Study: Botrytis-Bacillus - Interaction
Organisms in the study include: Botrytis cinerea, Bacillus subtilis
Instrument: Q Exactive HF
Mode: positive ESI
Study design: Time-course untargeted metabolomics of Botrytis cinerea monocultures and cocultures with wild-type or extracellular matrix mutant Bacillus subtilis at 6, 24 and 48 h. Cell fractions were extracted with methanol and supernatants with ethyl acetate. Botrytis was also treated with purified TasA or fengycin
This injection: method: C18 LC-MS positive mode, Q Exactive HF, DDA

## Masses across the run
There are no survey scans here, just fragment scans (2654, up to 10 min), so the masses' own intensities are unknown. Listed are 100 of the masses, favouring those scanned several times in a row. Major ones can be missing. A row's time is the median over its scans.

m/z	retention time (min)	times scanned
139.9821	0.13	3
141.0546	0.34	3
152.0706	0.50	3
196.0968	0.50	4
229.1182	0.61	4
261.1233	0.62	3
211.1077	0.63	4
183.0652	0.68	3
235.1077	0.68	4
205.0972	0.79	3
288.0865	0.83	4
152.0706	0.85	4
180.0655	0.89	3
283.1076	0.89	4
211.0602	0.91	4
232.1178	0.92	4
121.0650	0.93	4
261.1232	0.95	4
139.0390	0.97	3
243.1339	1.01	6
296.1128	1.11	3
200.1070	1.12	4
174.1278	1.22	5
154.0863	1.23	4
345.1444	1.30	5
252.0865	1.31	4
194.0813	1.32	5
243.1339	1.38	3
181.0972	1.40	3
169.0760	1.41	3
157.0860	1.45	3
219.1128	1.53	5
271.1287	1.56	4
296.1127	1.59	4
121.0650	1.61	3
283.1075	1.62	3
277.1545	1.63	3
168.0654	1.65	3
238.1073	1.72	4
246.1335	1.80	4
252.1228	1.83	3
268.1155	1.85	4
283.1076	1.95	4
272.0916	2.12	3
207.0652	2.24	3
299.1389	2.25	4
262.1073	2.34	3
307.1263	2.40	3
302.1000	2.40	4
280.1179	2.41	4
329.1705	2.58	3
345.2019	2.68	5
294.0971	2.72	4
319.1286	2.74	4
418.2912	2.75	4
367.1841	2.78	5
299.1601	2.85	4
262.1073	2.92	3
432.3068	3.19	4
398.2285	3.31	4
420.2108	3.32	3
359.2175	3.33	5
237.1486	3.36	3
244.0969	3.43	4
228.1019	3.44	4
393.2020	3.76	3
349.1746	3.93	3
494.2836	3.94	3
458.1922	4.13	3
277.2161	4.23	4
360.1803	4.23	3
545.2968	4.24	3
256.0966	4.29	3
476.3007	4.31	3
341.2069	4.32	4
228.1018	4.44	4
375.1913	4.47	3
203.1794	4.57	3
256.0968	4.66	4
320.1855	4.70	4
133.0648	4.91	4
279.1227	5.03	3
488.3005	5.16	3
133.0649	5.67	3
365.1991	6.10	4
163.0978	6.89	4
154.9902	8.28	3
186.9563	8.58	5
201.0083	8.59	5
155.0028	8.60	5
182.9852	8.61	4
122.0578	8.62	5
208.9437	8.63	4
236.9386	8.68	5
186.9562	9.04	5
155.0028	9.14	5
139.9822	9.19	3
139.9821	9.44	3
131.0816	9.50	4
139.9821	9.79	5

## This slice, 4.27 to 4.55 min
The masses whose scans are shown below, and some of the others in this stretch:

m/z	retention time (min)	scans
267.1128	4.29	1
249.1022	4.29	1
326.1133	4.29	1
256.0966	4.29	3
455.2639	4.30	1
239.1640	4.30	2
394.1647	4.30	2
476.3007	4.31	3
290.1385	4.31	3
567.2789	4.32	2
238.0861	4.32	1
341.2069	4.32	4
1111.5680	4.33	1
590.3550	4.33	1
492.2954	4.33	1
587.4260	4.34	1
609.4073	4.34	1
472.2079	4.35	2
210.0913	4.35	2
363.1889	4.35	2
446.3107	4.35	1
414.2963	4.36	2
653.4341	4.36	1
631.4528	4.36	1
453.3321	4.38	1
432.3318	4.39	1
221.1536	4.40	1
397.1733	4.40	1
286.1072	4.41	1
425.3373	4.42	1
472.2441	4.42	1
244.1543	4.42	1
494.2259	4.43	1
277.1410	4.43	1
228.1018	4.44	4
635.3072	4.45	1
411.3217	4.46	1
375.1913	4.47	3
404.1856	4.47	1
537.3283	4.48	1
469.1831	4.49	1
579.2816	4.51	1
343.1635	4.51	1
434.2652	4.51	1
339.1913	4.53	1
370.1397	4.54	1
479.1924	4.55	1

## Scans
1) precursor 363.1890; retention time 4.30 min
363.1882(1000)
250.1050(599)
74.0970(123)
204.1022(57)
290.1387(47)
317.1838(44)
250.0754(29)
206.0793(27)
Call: Likely formula C17H28N2O5 ([M+Na]+, ion C17H28N2NaO5+). Estimated probability 0.83.
Peaks:
- m/z 363.1882 C17H28N2NaO5+ precursor
- m/z 317.1838 C16H26N2NaO3+
- m/z 290.1387 C16H20NO4+
- m/z 250.1050 C11H17NNaO4+
- m/z 206.0793 C9H13NNaO3+
- m/z 204.1022 C12H14NO2+
- m/z 74.0970 C4H12N+
Candidates for C17H28N2O5 [M+Na]+, with the chance of each:
- Perindoprilat, CCCC(NC(C)C(=O)N1C(C(=O)O)CC2CCCCC21)C(=O)O (28%)
- other (72%)

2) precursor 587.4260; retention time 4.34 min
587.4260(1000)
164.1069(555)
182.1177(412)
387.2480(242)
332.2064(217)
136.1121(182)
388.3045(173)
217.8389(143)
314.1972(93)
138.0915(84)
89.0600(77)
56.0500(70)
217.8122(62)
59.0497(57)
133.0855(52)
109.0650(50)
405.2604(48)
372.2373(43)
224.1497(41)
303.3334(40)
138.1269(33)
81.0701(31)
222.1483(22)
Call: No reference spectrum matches. No confident formula. Fragments with one fitting formula: 164.1069 C10H14NO+, 138.0915 C8H12NO+, 136.1121 C9H14N+, 109.0650 C7H9O+, 89.0600 C4H9O2+, 81.0701 C6H9+, 59.0497 C3H7O+, 56.0500 C3H6N+.

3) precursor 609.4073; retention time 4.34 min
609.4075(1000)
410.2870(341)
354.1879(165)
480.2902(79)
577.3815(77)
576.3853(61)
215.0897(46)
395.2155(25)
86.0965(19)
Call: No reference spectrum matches. No confident formula. Mass differences fit CH4O to 577.3815. Fragments with one fitting formula: 86.0965 C5H12N+.

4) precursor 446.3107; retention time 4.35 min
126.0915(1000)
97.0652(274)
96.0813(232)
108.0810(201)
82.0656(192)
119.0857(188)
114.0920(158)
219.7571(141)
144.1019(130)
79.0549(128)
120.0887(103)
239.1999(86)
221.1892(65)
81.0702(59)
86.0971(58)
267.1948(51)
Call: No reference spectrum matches. Tentative formulas, best first: C23H44NO7+ 0.87. If right, neutral C23H43NO7, [M+H]+. If C23H44NO7+: fragment formulas: 144.1019 C7H14NO2+, 126.0915 C7H12NO+, 119.0857 C9H11+, 114.0920 C6H12NO+, 108.0810 C7H10N+, 97.0652 C6H9O+, 96.0813 C6H10N+, 86.0971 C5H12N+, 82.0656 C5H8N+, 81.0702 C6H9+, 79.0549 C6H7+.

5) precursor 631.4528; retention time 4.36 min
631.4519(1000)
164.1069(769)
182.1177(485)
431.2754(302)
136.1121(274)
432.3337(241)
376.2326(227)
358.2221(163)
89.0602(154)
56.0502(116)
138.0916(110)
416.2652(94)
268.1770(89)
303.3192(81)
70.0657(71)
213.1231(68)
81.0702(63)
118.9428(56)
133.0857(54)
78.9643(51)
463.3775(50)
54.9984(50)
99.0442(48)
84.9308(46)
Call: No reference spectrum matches. Tentative formulas, best first: C33H63N2O9+ 0.18. Fragments with one fitting formula: 164.1069 C10H14NO+, 138.0916 C8H12NO+, 136.1121 C9H14N+, 133.0857 C6H13O3+, 99.0442 C5H7O2+, 89.0602 C4H9O2+, 81.0702 C6H9+, 70.0657 C4H8N+. Possible markers: 89.0602 (polyethylene glycol unit).

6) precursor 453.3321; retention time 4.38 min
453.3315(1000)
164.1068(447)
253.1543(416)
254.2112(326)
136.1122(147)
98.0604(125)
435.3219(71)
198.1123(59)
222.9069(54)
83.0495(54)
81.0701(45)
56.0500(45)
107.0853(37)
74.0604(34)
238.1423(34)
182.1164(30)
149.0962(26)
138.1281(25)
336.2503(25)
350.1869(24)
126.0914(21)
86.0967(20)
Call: The ion is C25H45N2O5+. Estimated probability 0.96.
Peaks:
- m/z 453.3315 C25H45N2O5+ precursor
- m/z 435.3219 C25H43N2O4+
- m/z 254.2112 C15H28NO2+
- m/z 253.1543 C13H21N2O3+
- m/z 198.1123 C10H16NO3+
- m/z 164.1068 C10H14NO+
- m/z 149.0962 C10H13O+
- m/z 138.1281 C9H16N+
- m/z 136.1122 C9H14N+
- m/z 126.0914 C7H12NO+
- m/z 107.0853 C8H11+
- m/z 98.0604 C5H8NO+
- m/z 86.0967 C5H12N+
- m/z 83.0495 C5H7O+
- m/z 81.0701 C6H9+
- m/z 74.0604 C3H8NO+
- m/z 56.0500 C3H6N+

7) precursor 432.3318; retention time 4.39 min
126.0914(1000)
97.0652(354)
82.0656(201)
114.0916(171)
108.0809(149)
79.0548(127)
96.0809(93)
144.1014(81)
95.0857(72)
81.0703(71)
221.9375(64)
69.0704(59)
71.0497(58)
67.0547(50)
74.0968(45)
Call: Tentative composition C23H46NO6+. Estimated probability 0.51.
Peaks:
- m/z 97.0652 C6H9O+
- m/z 95.0857 C7H11+
- m/z 81.0703 C6H9+
- m/z 79.0548 C6H7+
- m/z 71.0497 C4H7O+
- m/z 69.0704 C5H9+
- m/z 67.0547 C5H7+

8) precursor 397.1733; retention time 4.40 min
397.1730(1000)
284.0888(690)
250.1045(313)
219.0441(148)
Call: Tentative composition C20H26N2NaO5+. A better scan would help confirm this.

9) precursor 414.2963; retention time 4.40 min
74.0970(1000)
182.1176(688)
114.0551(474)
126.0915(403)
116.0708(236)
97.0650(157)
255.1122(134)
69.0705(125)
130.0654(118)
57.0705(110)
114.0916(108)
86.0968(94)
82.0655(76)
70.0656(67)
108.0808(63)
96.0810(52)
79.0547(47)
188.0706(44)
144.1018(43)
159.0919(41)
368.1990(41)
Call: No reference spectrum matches. Tentative formulas, best first: C21H40N3O5+ 0.54. If right, neutral C21H39N3O5, [M+H]+. If C21H40N3O5+: assigned product ions: 188.0706 C11H10NO2+, 182.1176 C10H16NO2+, 159.0919 C10H11N2+, 144.1018 C7H14NO2+, 130.0654 C9H8N+, 126.0915 C7H12NO+, 116.0708 C5H10NO2+, 114.0916 C6H12NO+, 114.0551 C5H8NO2+, 108.0808 C7H10N+, 97.0650 C6H9O+, 96.0810 C6H10N+, 86.0968 C5H12N+, 82.0655 C5H8N+, 79.0547 C6H7+, 74.0970 C4H12N+, 70.0656 C4H8N+, 69.0705 C5H9+, 57.0705 C4H9+.

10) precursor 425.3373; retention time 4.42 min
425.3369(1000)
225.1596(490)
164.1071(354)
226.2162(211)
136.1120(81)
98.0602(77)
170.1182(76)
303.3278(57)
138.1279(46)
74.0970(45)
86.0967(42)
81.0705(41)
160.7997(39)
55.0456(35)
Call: Tentative composition C24H45N2O4+. Estimated probability 0.78.
Peaks:
- m/z 425.3369 C24H45N2O4+ precursor
- m/z 226.2162 C14H28NO+
- m/z 225.1596 C12H21N2O2+
- m/z 170.1182 C9H16NO2+
- m/z 164.1071 C10H14NO+
- m/z 138.1279 C9H16N+
- m/z 136.1120 C9H14N+
- m/z 98.0602 C5H8NO+
- m/z 86.0967 C5H12N+
- m/z 81.0705 C6H9+
- m/z 74.0970 C4H12N+

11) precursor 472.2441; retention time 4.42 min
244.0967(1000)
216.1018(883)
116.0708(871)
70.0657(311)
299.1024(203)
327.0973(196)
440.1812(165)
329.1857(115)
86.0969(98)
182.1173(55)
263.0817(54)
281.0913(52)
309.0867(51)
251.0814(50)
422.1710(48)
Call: Tentative composition C25H34N3O6+. Estimated probability 0.51.
Peaks:
- m/z 329.1857 C19H25N2O3+
- m/z 327.0973 C17H15N2O5+
- m/z 299.1024 C16H15N2O4+
- m/z 251.0814 C15H11N2O2+
- m/z 244.0967 C14H14NO3+
- m/z 216.1018 C13H14NO2+
- m/z 182.1173 C10H16NO2+
- m/z 116.0708 C5H10NO2+
- m/z 86.0969 C5H12N+
- m/z 70.0657 C4H8N+

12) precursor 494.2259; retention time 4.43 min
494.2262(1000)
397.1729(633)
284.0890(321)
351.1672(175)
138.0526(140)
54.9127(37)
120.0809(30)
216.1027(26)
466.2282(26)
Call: Likely formula C25H33N3O6 ([M+Na]+, ion C25H33N3NaO6+). Estimated probability 0.95.
Peaks:
- m/z 494.2262 C25H33N3NaO6+ precursor
- m/z 397.1729 C20H26N2NaO5+
- m/z 351.1672 C18H25NO6+•
- m/z 216.1027 C13H14NO2+
- m/z 138.0526 C5H9NNaO2+
- m/z 120.0809 C8H10N+

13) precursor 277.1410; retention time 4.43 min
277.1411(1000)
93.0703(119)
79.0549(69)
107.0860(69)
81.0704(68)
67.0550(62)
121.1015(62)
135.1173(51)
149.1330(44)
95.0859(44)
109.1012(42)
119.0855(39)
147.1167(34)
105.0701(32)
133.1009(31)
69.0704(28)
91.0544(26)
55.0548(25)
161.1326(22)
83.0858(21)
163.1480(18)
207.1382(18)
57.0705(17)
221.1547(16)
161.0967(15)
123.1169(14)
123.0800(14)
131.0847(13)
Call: Likely formula C14H22O4 ([M+Na]+, ion C14H22NaO4+). Estimated probability 0.88.
Peaks:
- m/z 277.1411 C14H22NaO4+ precursor
- m/z 207.1382 C13H19O2+
- m/z 163.1480 C12H19+
- m/z 161.1326 C12H17+
- m/z 161.0967 C11H13O+
- m/z 149.1330 C11H17+
- m/z 147.1167 C11H15+
- m/z 135.1173 C10H15+
- m/z 133.1009 C10H13+
- m/z 123.1169 C9H15+
- m/z 123.0800 C8H11O+
- m/z 121.1015 C9H13+
- m/z 119.0855 C9H11+
- m/z 109.1012 C8H13+
- m/z 107.0860 C8H11+
- m/z 105.0701 C8H9+
- m/z 95.0859 C7H11+
- m/z 93.0703 C7H9+
- m/z 91.0544 C7H7+
- m/z 83.0858 C6H11+
- m/z 81.0704 C6H9+
- m/z 79.0549 C6H7+
- m/z 69.0704 C5H9+
- m/z 67.0550 C5H7+
- m/z 57.0705 C4H9+
- m/z 55.0548 C4H7+

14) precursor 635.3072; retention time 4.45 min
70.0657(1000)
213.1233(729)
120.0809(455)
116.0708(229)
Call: Tentative composition C34H43N4O8+. This spectrum alone may not be enough to confirm it. Estimated probability 0.66.
Peaks:
- m/z 213.1233 C10H17N2O3+
- m/z 120.0809 C8H10N+
- m/z 116.0708 C5H10NO2+
- m/z 70.0657 C4H8N+

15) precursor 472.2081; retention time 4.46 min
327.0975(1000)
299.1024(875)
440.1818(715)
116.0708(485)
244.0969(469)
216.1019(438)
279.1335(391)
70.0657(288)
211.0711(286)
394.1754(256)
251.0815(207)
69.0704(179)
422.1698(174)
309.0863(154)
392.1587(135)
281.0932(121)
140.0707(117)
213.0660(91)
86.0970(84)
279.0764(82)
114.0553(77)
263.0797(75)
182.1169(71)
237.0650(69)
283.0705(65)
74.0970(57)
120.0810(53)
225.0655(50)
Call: Likely formula C24H29N3O7 ([M+H]+, ion C24H30N3O7+). Estimated probability 0.79.
Peaks:
- m/z 440.1818 C23H26N3O6+
- m/z 394.1754 C19H26N2O7+•
- m/z 392.1587 C19H24N2O7+•
- m/z 327.0975 C17H15N2O5+
- m/z 299.1024 C16H15N2O4+
- m/z 281.0932 C16H13N2O3+
- m/z 279.1335 C14H19N2O4+
- m/z 279.0764 C16H11N2O3+
- m/z 251.0815 C15H11N2O2+
- m/z 244.0969 C14H14NO3+
- m/z 225.0655 C13H9N2O2+
- m/z 216.1019 C13H14NO2+
- m/z 213.0660 C12H9N2O2+
- m/z 211.0711 C9H11N2O4+
- m/z 140.0707 C7H10NO2+
- m/z 120.0810 C8H10N+
- m/z 116.0708 C5H10NO2+
- m/z 114.0553 C5H8NO2+
- m/z 86.0970 C5H12N+
- m/z 74.0970 C4H12N+
- m/z 70.0657 C4H8N+
- m/z 69.0704 C5H9+

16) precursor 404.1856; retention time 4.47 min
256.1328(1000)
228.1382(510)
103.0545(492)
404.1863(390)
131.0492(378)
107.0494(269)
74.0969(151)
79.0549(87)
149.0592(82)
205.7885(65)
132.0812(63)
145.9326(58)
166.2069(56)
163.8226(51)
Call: Likely formula C25H25NO4 ([M+H]+, ion C25H26NO4+). Estimated probability 0.84.
Peaks:
- m/z 404.1863 C25H26NO4+ precursor
- m/z 256.1328 C16H18NO2+
- m/z 228.1382 C15H18NO+
- m/z 149.0592 C9H9O2+
- m/z 132.0812 C9H10N+
- m/z 131.0492 C9H7O+
- m/z 107.0494 C7H7O+
- m/z 103.0545 C8H7+
- m/z 79.0549 C6H7+
- m/z 74.0969 C4H12N+

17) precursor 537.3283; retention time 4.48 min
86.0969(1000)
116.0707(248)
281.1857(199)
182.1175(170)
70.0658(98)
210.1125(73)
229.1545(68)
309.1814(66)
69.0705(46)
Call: Likely formula C27H44N4O7 ([M+H]+, ion C27H45N4O7+). Estimated probability 0.95.
Peaks:
- m/z 309.1814 C16H25N2O4+
- m/z 281.1857 C15H25N2O3+
- m/z 229.1545 C11H21N2O3+
- m/z 210.1125 C11H16NO3+
- m/z 182.1175 C10H16NO2+
- m/z 116.0707 C5H10NO2+
- m/z 86.0969 C5H12N+
- m/z 70.0658 C4H8N+
- m/z 69.0705 C5H9+

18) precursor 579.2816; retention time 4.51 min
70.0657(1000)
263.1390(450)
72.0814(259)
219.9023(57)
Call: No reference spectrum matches. No confident formula. Fragments with one fitting formula: 72.0814 C4H10N+, 70.0657 C4H8N+. Possible markers: 70.0657 (proline immonium).

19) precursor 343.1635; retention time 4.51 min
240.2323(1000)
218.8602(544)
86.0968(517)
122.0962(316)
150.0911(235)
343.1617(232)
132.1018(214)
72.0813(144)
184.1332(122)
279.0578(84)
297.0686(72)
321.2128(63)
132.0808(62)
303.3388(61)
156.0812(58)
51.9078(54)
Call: The ion is C17H24N2NaO4+. Estimated probability 0.94. Likely class: Carboxylic acids and derivatives. This ion alone may not settle the call.
Peaks:
- m/z 343.1617 C17H24N2NaO4+ precursor
- m/z 184.1332 C10H18NO2+
- m/z 156.0812 C11H10N+
- m/z 150.0911 C9H12NO+
- m/z 132.1018 C6H14NO2+
- m/z 132.0808 C9H10N+
- m/z 122.0962 C8H12N+
- m/z 86.0968 C5H12N+
- m/z 72.0813 C4H10N+

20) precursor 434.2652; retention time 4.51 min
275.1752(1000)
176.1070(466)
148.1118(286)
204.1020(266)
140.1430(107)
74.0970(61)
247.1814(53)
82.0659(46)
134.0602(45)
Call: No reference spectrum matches. Tentative formulas, best first: C23H36N3O5+ 0.48. Fragments with one fitting formula: 74.0970 C4H12N+.

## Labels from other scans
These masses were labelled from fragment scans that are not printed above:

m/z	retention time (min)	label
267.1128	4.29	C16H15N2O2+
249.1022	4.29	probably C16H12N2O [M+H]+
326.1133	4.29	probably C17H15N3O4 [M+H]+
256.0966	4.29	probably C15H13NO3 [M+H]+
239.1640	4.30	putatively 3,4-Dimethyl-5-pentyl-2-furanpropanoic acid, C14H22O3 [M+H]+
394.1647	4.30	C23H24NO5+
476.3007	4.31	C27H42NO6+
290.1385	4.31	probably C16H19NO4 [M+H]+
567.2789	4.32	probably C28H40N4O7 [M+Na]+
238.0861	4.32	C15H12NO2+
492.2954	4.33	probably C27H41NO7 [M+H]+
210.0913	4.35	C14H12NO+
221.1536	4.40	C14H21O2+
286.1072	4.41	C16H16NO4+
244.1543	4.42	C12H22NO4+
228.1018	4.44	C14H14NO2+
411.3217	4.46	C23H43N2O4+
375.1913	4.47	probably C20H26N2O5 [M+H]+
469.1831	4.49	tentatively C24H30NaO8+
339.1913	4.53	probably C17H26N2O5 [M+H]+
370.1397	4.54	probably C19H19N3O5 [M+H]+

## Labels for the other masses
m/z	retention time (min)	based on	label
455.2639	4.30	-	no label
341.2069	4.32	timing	probably [M+H]+ of the molecule that gives 363.1889 (C17H28N2O5)
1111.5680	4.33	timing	probably [2M+Na]+ of the molecule that gives 567.2789 (C28H40N4O7)
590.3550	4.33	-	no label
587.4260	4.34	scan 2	no label
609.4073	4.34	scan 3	no label
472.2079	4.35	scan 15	probably C24H29N3O7 [M+H]+
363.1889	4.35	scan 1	probably C17H28N2O5 [M+Na]+
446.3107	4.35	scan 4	no label
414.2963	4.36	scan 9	no label
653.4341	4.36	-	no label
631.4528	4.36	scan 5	no label
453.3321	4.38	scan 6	C25H45N2O5+
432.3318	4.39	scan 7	tentatively C23H46NO6+
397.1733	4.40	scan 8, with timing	probably [M+Na]+ of the molecule that gives 375.1913 (C20H26N2O5)
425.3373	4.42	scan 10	tentatively C24H45N2O4+
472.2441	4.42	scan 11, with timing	probably [M+H]+ of the molecule that gives 494.2259 (C25H33N3O6)
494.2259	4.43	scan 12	probably C25H33N3O6 [M+Na]+
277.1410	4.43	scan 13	probably C14H22O4 [M+Na]+
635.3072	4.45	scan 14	tentatively C34H43N4O8+
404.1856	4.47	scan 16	probably C25H25NO4 [M+H]+
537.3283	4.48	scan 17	probably C27H44N4O7 [M+H]+
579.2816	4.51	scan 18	no label
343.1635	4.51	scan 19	probably C17H24N2NaO4+
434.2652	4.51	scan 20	no label
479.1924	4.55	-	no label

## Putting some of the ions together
- At 4.32 min, 2 masses probably come from one molecule, C28H40N4O7: 567.2789 [M+Na]+ and 1111.5680 [2M+Na]+.
- At 4.35 min, 2 masses probably come from one molecule, C17H28N2O5: 363.1889 [M+Na]+ and 341.2069 [M+H]+.
- At 4.43 min, 2 masses probably come from one molecule, C25H33N3O6: 494.2259 [M+Na]+ and 472.2441 [M+H]+.
- At 4.47 min, 2 masses probably come from one molecule, C20H26N2O5: 375.1913 [M+H]+ and 397.1733 [M+Na]+.